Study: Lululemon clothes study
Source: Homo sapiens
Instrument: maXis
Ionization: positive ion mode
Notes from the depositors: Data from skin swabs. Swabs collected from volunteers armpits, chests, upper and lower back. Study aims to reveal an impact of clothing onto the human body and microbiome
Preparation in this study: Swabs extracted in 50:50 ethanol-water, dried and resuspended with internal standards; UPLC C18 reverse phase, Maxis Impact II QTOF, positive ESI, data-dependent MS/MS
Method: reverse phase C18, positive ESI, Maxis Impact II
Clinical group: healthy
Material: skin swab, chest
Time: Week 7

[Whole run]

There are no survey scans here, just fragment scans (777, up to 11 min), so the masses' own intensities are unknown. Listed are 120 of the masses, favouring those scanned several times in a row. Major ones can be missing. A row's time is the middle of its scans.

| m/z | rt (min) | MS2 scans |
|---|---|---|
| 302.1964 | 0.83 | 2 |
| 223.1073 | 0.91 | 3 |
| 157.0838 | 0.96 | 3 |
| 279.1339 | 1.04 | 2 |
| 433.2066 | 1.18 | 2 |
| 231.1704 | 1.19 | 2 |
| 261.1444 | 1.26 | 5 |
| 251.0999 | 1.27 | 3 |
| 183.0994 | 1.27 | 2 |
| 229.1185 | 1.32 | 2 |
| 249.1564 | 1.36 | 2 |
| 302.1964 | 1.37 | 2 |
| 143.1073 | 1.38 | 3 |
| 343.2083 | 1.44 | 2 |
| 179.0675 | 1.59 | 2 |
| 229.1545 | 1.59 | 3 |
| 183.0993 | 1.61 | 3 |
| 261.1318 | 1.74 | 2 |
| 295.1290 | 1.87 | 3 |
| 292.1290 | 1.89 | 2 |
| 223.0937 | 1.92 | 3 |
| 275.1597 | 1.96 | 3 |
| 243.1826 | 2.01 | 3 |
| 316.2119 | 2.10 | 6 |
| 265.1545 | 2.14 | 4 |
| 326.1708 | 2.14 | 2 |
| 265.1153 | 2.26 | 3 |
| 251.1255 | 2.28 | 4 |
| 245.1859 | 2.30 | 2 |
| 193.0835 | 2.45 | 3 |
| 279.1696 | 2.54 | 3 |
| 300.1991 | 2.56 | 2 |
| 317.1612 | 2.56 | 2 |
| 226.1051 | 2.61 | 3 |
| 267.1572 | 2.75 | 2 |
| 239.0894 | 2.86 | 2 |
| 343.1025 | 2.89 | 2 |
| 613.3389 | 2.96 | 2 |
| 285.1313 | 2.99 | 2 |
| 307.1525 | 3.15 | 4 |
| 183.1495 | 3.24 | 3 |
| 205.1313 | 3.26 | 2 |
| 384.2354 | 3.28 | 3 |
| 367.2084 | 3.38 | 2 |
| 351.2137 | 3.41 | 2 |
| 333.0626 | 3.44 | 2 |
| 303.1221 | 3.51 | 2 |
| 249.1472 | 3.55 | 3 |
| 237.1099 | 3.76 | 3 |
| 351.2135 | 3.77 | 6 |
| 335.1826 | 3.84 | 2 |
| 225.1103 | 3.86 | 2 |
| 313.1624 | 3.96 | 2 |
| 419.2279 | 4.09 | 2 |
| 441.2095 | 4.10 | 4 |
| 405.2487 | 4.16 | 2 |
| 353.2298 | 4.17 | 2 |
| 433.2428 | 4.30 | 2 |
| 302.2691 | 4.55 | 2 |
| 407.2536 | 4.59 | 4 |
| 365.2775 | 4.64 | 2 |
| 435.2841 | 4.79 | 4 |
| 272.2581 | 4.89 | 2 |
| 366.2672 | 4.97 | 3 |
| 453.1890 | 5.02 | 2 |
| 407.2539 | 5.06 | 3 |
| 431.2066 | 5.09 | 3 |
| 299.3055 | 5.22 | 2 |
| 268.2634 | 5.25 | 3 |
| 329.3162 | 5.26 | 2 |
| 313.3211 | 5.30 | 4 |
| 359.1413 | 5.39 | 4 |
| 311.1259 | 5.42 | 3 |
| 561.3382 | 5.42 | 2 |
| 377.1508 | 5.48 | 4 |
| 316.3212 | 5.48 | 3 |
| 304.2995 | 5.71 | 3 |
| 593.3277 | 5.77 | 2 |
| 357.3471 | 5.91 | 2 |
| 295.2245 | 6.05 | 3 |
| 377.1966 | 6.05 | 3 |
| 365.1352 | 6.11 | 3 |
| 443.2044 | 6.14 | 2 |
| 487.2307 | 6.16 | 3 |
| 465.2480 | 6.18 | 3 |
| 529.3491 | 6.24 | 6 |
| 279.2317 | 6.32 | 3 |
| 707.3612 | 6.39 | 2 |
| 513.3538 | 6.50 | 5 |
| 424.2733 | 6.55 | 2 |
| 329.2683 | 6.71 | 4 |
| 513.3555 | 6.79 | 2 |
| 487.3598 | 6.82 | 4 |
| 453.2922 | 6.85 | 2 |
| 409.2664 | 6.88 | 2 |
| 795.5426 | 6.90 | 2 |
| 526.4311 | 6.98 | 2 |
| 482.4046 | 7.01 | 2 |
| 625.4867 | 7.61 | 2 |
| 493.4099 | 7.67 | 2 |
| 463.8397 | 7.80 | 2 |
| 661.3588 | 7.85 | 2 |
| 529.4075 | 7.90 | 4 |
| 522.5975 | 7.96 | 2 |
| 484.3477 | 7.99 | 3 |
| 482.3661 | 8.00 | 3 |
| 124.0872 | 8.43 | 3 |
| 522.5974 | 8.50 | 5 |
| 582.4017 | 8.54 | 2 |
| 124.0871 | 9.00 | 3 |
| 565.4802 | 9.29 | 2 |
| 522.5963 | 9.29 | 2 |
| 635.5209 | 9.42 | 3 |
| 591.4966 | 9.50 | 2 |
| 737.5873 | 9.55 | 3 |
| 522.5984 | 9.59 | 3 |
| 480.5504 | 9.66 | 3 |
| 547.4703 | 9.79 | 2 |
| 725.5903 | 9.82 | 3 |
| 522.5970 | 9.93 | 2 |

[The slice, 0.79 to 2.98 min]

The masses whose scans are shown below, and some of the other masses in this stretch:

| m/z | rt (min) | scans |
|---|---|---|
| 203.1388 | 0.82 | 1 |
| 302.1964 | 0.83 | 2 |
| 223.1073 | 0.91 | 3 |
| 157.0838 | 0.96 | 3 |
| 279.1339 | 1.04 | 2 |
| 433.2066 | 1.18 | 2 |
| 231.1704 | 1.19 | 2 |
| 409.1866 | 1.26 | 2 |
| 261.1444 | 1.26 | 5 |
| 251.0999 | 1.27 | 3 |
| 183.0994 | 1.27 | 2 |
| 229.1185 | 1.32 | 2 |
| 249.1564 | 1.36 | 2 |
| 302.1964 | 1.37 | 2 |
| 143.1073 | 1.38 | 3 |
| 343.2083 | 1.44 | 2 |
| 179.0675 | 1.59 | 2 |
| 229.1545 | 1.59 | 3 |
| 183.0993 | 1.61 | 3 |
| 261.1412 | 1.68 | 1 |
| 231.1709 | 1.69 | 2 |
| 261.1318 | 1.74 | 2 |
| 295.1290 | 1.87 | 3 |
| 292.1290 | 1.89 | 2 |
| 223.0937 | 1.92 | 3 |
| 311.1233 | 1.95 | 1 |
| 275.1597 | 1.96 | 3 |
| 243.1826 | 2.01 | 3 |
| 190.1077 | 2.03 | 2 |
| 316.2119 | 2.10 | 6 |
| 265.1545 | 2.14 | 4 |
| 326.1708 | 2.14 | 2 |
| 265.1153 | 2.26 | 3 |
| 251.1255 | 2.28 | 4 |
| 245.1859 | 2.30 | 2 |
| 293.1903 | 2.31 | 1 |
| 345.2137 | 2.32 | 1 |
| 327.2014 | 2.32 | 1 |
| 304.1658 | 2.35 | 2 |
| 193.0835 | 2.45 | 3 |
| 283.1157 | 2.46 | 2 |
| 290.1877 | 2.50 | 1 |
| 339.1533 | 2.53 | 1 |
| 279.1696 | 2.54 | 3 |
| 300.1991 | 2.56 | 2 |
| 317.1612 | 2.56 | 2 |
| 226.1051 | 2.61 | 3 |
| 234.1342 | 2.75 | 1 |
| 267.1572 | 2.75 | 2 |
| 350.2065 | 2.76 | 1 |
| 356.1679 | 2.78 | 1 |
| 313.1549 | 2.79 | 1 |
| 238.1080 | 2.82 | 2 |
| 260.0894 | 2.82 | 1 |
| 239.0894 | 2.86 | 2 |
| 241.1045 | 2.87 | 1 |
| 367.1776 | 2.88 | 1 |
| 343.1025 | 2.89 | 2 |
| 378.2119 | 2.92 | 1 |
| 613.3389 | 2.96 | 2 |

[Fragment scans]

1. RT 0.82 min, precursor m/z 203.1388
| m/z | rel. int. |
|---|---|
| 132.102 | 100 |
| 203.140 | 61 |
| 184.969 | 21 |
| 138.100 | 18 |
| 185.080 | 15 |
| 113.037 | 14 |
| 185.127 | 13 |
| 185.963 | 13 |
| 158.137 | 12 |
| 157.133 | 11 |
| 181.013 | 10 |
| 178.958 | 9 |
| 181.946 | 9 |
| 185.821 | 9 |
Ion C9H19N2O3+, likely [M+H]+ of C9H18N2O3; structure open. (p = 0.95).
Structure candidates for C9H18N2O3 [M+H]+, most likely first: Ala-Ile, CCC(C)C(NC(=O)C(C)N)C(=O)O, p=14%; Ala-Leu, CC(C)CC(NC(=O)C(C)N)C(=O)O, p=7%; something else, p=79%
Assigned peaks: m/z 203.140 C9H19N2O3+ precursor; m/z 185.127 C9H17N2O2+ (H2O lost); m/z 157.133 C8H17N2O+ (CH2O2 lost); m/z 132.102 C6H14NO2+ (C3H5NO lost)

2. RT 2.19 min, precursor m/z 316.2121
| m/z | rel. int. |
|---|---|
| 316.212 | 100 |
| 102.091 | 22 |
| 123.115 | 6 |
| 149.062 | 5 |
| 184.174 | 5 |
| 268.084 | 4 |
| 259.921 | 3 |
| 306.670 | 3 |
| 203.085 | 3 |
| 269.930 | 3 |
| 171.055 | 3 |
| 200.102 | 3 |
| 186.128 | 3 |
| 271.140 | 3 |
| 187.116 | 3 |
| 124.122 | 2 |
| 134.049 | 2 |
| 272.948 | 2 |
Ion formula probably C16H30NO5+. This scan alone may not settle the call.

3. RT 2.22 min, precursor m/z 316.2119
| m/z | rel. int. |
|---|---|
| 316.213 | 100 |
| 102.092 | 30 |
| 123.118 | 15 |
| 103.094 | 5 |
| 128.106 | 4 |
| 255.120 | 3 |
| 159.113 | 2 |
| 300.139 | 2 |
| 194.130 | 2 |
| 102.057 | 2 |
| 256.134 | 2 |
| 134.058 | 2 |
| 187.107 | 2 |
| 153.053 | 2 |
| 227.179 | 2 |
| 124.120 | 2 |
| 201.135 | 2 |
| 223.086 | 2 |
Ion C16H30NO5+, likely [M+H]+ of C16H29NO5; structure open. This scan alone may not settle the call. (p = 0.84).
Structure candidates for C16H29NO5 [M+H]+, most likely first: COC(=O)CCC(=O)OCCN1C(C)(C)CC(O)CC1(C)C, p=9%; CC1(C)CC(OC(=O)CCCC(=O)O)CC(C)(C)N1CCO (in silico), p=3%; something else, p=88%
Assigned peaks: m/z 316.213 C16H30NO5+ precursor; m/z 128.106 C7H14NO+ (C9H16O4 lost); m/z 123.118 C9H15+ (C7H15NO5 lost); m/z 102.092 C5H12NO+

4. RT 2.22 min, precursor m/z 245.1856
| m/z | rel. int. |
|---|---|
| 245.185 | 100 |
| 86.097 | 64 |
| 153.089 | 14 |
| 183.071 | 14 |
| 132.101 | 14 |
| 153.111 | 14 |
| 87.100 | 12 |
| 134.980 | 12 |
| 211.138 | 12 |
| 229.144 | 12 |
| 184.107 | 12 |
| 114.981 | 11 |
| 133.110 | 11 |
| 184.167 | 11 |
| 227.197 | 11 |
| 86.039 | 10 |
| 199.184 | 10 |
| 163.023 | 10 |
Ion C12H25N2O3+, likely [M+H]+ of C12H24N2O3; structure open.

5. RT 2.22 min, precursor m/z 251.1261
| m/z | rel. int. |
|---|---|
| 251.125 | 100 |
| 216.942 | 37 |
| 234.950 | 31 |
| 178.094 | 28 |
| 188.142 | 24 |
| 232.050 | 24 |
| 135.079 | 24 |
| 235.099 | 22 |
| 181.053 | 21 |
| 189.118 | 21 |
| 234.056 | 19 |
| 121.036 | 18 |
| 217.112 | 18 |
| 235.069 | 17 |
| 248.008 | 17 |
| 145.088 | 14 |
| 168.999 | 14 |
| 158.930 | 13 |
Ion formula probably C12H20NaO4+. This scan alone may not settle the call. Some main peaks are unassigned, so the spectrum may be mixed.

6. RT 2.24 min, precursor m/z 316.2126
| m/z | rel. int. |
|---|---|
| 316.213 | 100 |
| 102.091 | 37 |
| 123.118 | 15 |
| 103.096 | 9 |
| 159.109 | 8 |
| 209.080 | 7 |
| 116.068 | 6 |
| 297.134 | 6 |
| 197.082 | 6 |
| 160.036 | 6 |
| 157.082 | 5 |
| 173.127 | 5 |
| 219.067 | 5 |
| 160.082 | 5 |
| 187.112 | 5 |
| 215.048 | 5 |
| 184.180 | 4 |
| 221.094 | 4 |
The ion is C16H30NO5+. This scan alone may not settle the call.

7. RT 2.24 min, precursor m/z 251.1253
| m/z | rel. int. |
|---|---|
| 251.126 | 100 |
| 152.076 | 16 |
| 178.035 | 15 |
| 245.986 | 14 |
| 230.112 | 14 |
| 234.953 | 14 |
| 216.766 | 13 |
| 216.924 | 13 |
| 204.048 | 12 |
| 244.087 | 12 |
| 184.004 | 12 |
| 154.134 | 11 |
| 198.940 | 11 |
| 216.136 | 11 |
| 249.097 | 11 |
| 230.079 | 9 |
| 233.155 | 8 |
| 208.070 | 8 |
Ion formula probably C12H20NaO4+. This scan alone may not settle the call.

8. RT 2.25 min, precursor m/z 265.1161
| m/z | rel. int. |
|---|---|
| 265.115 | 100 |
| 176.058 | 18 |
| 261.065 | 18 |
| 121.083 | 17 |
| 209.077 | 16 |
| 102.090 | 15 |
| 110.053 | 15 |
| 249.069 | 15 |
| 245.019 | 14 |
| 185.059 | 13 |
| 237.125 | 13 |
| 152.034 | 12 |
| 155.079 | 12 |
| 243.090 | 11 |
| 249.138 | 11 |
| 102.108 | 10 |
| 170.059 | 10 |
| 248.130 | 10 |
Ion formula probably C13H17N2O4+. This scan alone may not settle the call.

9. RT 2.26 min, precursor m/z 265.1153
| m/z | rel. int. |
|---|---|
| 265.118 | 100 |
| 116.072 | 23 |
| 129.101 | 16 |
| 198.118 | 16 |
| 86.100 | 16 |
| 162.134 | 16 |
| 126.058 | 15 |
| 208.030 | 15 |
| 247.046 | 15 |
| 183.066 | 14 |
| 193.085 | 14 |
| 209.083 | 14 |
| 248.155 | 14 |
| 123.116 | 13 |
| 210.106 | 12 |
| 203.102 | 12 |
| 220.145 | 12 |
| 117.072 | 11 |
The ion is C11H18N2NaO4+. Another ion of the same compound would help confirm this.

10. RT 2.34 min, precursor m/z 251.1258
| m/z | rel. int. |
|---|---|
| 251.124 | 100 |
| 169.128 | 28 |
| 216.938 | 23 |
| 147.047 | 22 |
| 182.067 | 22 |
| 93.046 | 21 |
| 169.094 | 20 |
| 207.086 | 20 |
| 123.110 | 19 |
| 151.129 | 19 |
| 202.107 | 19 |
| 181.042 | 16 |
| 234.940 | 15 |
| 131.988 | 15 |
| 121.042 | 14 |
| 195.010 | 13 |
Ion formula probably C12H20NaO4+. This scan alone may not settle the call. Some main peaks are unassigned, so the spectrum may be mixed.

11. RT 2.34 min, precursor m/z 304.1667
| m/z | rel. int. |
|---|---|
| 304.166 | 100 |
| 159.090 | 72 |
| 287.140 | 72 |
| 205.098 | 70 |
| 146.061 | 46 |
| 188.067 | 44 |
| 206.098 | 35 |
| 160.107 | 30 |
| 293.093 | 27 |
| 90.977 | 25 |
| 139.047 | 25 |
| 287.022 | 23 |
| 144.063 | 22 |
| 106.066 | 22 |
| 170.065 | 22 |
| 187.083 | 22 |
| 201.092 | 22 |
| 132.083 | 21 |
Tentatively Val-trp, CC(C)C(N)C(=O)NC(Cc1c[nH]c2ccccc12)C(=O)O or a related isomer (C16H21N3O3, [M+H]+). (p = 0.57).
Structure candidates for C16H21N3O3 [M+H]+, most likely first: Val-trp, CC(C)C(N)C(=O)NC(Cc1c[nH]c2ccccc12)C(=O)O, p=31%; 2-(2-aminopentanoylamino)-3-(1H-indol-3-yl)propanoic acid, CCCC(N)C(=O)NC(Cc1c[nH]c2ccccc12)C(=O)O, p=4%; something else, p=65%
Assigned peaks: m/z 304.166 C16H22N3O3+ precursor; m/z 287.140 C16H19N2O3+ (NH3 lost); m/z 206.098 C15H12N+; m/z 205.098 C11H13N2O2+ (C5H9NO lost); m/z 201.092 C13H13O2+ (C3H9N3O lost); m/z 160.107 C6H14N3O2+ (C10H8O lost); m/z 146.061 C9H8NO+ (C7H14N2O2 lost); m/z 132.083 C9H10N+ (C7H12N2O3 lost); m/z 106.066 C7H8N+ (C9H14N2O3 lost)

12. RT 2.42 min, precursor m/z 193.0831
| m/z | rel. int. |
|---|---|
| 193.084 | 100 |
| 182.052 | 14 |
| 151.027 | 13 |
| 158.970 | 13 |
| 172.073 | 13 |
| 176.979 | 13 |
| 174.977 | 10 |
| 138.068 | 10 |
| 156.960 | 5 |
Ion formula probably C9H14NaO3+. This scan alone may not settle the call.

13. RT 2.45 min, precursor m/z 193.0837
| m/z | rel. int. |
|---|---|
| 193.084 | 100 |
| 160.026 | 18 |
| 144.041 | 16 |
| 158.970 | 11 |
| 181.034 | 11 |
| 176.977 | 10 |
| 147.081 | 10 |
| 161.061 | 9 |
Ion formula probably C9H14NaO3+. This scan alone may not settle the call.

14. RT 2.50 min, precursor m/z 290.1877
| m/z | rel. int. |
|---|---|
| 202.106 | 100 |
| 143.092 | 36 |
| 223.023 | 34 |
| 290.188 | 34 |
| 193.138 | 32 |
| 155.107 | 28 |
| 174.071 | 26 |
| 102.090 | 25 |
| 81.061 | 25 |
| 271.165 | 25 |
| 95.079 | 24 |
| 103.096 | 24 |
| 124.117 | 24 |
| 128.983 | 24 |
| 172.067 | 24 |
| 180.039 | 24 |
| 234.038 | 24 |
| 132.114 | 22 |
By mass alone: 132.114 C5H14N3O+, 103.096 C3H11N4+.

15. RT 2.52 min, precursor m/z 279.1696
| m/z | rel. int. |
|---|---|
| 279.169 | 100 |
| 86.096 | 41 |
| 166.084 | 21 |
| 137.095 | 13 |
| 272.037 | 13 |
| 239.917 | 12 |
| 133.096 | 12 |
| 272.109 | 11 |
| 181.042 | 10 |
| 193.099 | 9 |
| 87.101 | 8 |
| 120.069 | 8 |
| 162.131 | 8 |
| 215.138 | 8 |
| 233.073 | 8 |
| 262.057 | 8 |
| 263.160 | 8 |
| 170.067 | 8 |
Ion formula probably C15H23N2O3+. This scan alone may not settle the call.

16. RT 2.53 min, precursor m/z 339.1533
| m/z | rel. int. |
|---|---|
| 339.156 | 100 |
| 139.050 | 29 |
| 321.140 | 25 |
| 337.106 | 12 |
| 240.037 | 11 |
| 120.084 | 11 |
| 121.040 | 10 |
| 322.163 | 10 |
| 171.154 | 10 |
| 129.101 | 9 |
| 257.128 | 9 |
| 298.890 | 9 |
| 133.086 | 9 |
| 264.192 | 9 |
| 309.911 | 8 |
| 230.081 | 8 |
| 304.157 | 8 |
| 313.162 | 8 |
Ion formula probably C14H24N2NaO6+. Another ion of the same compound would help confirm this.

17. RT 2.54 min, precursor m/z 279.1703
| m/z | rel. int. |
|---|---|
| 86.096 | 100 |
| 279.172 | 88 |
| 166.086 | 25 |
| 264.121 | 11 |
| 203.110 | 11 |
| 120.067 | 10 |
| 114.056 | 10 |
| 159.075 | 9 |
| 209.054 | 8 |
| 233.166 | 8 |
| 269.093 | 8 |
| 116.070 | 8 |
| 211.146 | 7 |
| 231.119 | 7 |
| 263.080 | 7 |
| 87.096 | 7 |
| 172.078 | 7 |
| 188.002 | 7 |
Ion C15H23N2O3+, likely [M+H]+ of C15H22N2O3; structure open. (p = 0.85).
Assigned peaks: m/z 279.172 C15H23N2O3+ precursor; m/z 233.166 C14H21N2O+ (CH2O2 lost); m/z 211.146 C11H19N2O2+ (C4H4O lost); m/z 166.086 C9H12NO2+ (C6H11NO lost); m/z 159.075 C6H11N2O3+ (C9H12 lost); m/z 120.067 C4H10NO3+ (C11H13N lost); m/z 116.070 C5H10NO2+ (C10H13NO lost); m/z 114.056 C5H8NO2+ (C10H15NO lost); m/z 86.096 C5H12N+ (C10H11NO3 lost)

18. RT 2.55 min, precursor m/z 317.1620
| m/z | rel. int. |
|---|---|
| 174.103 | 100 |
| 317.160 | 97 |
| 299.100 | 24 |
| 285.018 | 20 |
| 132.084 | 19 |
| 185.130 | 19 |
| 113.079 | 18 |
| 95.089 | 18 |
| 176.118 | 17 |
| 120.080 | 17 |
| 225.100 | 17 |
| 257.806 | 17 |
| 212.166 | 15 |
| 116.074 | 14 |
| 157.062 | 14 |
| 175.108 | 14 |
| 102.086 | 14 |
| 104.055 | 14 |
Tentative formulas, best first: C14H26N2O4P+, score 0.41.

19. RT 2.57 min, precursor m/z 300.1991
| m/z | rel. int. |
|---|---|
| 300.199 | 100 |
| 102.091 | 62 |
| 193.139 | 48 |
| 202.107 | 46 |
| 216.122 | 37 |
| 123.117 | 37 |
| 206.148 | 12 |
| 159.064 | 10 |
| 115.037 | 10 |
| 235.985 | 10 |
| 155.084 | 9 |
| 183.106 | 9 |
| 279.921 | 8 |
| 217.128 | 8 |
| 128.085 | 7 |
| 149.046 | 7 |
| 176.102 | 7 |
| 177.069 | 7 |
Not annotated.

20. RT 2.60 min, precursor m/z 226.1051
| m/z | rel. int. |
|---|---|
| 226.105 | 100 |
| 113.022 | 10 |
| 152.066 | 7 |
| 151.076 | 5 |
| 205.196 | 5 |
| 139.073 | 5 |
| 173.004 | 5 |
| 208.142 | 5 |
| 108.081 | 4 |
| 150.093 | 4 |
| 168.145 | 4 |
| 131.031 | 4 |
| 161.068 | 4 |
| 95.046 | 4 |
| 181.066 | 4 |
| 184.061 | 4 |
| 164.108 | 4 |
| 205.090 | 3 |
The ion is C9H17NNaO4+. Another ion of the same compound would help confirm this.

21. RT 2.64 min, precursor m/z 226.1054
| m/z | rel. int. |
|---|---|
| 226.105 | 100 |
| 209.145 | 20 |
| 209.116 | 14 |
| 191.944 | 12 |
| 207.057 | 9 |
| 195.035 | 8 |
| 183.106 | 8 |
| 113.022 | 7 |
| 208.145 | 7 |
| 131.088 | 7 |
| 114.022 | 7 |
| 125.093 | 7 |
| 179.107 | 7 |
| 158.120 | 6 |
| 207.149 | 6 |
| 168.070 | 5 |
The ion is C9H17NNaO4+. Another ion of the same compound would help confirm this.

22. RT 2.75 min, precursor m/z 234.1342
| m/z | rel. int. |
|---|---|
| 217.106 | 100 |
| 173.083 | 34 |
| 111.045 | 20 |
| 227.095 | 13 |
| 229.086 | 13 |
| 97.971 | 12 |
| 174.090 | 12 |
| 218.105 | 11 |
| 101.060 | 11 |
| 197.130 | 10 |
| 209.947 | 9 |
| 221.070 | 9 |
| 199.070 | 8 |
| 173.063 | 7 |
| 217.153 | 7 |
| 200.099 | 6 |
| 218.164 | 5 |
The ion is C10H20NO5+. (p = 0.91).
Assigned peaks: m/z 218.105 C9H16NO5+ (CH4 lost); m/z 217.106 C10H17O5+ (NH3 lost); m/z 173.083 C8H13O4+ (C2H7NO lost); m/z 111.045 C6H7O2+; m/z 101.060 C5H9O2+ (C5H11NO3 lost)

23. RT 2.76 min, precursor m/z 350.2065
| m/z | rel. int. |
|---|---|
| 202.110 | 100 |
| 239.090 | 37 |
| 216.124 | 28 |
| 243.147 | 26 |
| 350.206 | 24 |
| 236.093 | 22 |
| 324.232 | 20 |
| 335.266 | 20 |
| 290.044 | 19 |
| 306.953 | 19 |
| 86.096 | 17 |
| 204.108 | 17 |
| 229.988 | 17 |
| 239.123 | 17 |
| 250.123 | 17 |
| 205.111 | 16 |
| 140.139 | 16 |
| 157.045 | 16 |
By mass alone: 86.096 C5H12N+. Tentative formulas, best first: C16H33NO5P+, score 0.09.

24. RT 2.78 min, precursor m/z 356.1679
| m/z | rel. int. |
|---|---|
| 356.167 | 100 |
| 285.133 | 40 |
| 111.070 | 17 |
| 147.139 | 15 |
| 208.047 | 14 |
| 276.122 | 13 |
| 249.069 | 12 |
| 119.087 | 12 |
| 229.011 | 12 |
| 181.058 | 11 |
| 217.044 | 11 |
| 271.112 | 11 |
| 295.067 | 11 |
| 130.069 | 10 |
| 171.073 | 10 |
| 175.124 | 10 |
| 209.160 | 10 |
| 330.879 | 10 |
By mass alone: 147.139 C8H19O2+.

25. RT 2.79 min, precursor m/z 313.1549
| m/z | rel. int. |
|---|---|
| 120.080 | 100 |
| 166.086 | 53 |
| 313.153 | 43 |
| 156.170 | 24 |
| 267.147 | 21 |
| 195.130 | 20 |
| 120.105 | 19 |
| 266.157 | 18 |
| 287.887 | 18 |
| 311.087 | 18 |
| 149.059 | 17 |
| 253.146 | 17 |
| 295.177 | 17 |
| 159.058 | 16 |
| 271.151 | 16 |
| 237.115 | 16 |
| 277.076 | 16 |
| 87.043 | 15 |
Ion C18H21N2O3+, likely [M+H]+ of C18H20N2O3; structure open.

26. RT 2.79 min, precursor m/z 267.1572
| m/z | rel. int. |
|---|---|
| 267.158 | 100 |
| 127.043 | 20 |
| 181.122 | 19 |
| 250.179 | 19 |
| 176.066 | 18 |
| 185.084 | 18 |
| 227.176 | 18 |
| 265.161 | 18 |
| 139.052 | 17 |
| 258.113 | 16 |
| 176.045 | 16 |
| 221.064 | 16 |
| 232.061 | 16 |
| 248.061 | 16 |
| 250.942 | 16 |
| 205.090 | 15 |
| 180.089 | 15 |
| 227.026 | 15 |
Ion formula probably C15H23O4+. This scan alone may not settle the call. Some main peaks are unassigned, so the spectrum may be mixed.

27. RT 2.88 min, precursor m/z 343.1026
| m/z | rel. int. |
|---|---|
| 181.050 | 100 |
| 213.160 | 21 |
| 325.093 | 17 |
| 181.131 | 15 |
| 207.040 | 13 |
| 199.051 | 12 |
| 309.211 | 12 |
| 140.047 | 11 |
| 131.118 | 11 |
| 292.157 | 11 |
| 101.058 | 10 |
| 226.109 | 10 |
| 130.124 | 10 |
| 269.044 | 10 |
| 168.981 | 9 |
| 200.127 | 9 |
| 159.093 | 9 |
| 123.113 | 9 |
Ion formula probably C15H19O9+. This scan alone may not settle the call. (p = 0.84).
Assigned peaks: m/z 325.093 C15H17O8+ (H2O lost); m/z 181.050 C9H9O4+ (C6H10O5 lost); m/z 101.058 C5H9O2+

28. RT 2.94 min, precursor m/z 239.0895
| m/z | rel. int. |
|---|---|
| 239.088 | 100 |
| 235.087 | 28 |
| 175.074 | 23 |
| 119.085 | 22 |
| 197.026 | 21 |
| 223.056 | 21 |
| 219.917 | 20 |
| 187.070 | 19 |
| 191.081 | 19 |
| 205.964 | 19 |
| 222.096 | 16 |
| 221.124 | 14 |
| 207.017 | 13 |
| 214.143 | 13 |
Ion formula probably C10H16NaO5+. Another ion of the same compound would help confirm this.

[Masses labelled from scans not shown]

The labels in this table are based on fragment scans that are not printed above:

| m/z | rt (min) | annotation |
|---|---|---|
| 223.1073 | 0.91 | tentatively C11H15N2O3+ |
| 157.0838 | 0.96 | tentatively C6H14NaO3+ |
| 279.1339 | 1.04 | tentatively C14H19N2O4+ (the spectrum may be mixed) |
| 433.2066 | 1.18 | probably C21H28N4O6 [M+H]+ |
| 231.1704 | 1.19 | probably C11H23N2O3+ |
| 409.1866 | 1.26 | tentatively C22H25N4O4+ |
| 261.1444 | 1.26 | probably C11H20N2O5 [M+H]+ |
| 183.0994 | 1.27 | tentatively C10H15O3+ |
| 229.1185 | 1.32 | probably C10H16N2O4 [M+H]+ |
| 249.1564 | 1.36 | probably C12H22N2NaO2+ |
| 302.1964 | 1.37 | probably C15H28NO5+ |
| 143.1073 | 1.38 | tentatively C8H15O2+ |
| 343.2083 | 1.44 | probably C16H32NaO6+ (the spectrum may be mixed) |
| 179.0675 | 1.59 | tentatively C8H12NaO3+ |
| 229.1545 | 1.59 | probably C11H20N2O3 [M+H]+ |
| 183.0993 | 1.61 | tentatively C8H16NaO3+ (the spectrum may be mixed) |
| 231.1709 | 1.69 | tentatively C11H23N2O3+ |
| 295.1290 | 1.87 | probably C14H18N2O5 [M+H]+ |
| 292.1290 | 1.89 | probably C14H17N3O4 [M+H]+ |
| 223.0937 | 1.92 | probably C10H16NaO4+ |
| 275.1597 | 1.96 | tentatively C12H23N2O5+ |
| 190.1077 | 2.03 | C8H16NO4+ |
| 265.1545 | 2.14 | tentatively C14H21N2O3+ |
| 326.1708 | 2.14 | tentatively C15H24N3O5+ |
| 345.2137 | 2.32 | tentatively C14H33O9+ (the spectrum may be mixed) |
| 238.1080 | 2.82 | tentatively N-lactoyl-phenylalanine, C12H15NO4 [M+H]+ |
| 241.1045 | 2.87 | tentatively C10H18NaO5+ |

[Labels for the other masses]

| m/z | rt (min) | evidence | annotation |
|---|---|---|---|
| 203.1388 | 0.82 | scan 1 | probably C9H18N2O3 [M+H]+ |
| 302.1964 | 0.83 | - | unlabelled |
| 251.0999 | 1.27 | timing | probably [M+Na]+ of the molecule that gives 229.1185 (C10H16N2O4) |
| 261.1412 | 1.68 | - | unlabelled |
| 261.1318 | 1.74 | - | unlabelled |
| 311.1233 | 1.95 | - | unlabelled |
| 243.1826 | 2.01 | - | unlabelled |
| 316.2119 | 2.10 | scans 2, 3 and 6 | probably C16H29NO5 [M+H]+ |
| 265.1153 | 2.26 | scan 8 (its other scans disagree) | tentatively C13H17N2O4+ |
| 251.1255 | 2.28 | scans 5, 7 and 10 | tentatively C12H20NaO4+ (the spectrum may be mixed) |
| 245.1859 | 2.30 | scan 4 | probably C12H24N2O3 [M+H]+ |
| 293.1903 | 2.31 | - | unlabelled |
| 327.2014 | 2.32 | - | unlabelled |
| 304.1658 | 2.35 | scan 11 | tentatively Val-trp or an isomer, C16H21N3O3 [M+H]+ |
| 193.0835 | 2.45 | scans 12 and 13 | tentatively C9H14NaO3+ |
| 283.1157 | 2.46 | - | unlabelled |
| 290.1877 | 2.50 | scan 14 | unlabelled |
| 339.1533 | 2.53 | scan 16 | tentatively C14H24N2NaO6+ |
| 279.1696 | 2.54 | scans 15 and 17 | probably C15H22N2O3 [M+H]+ |
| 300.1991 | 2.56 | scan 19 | unlabelled |
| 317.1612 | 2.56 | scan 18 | unlabelled |
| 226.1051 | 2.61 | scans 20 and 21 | probably C9H17NNaO4+ |
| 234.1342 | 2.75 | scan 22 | C10H20NO5+ |
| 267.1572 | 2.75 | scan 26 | tentatively C15H23O4+ (the spectrum may be mixed) |
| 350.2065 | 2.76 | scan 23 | unlabelled |
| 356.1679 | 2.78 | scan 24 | unlabelled |
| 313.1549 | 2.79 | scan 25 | probably C18H20N2O3 [M+H]+ |
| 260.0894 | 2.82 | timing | probably [M+Na]+ of the molecule that gives 238.1080 (tentatively N-lactoyl-phenylalanine) |
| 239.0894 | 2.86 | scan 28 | tentatively C10H16NaO5+ |
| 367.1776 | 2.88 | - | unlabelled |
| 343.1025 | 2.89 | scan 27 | tentatively C15H19O9+ |
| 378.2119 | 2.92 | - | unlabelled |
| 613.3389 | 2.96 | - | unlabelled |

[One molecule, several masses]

- At 1.32 min, 2 masses probably come from one molecule, C10H16N2O4: 229.1185 [M+H]+ and 251.0999 [M+Na]+.
- At 2.82 min, 2 masses probably come from one molecule, tentatively N-lactoyl-phenylalanine (C12H15NO4): 238.1080 [M+H]+ and 260.0894 [M+Na]+.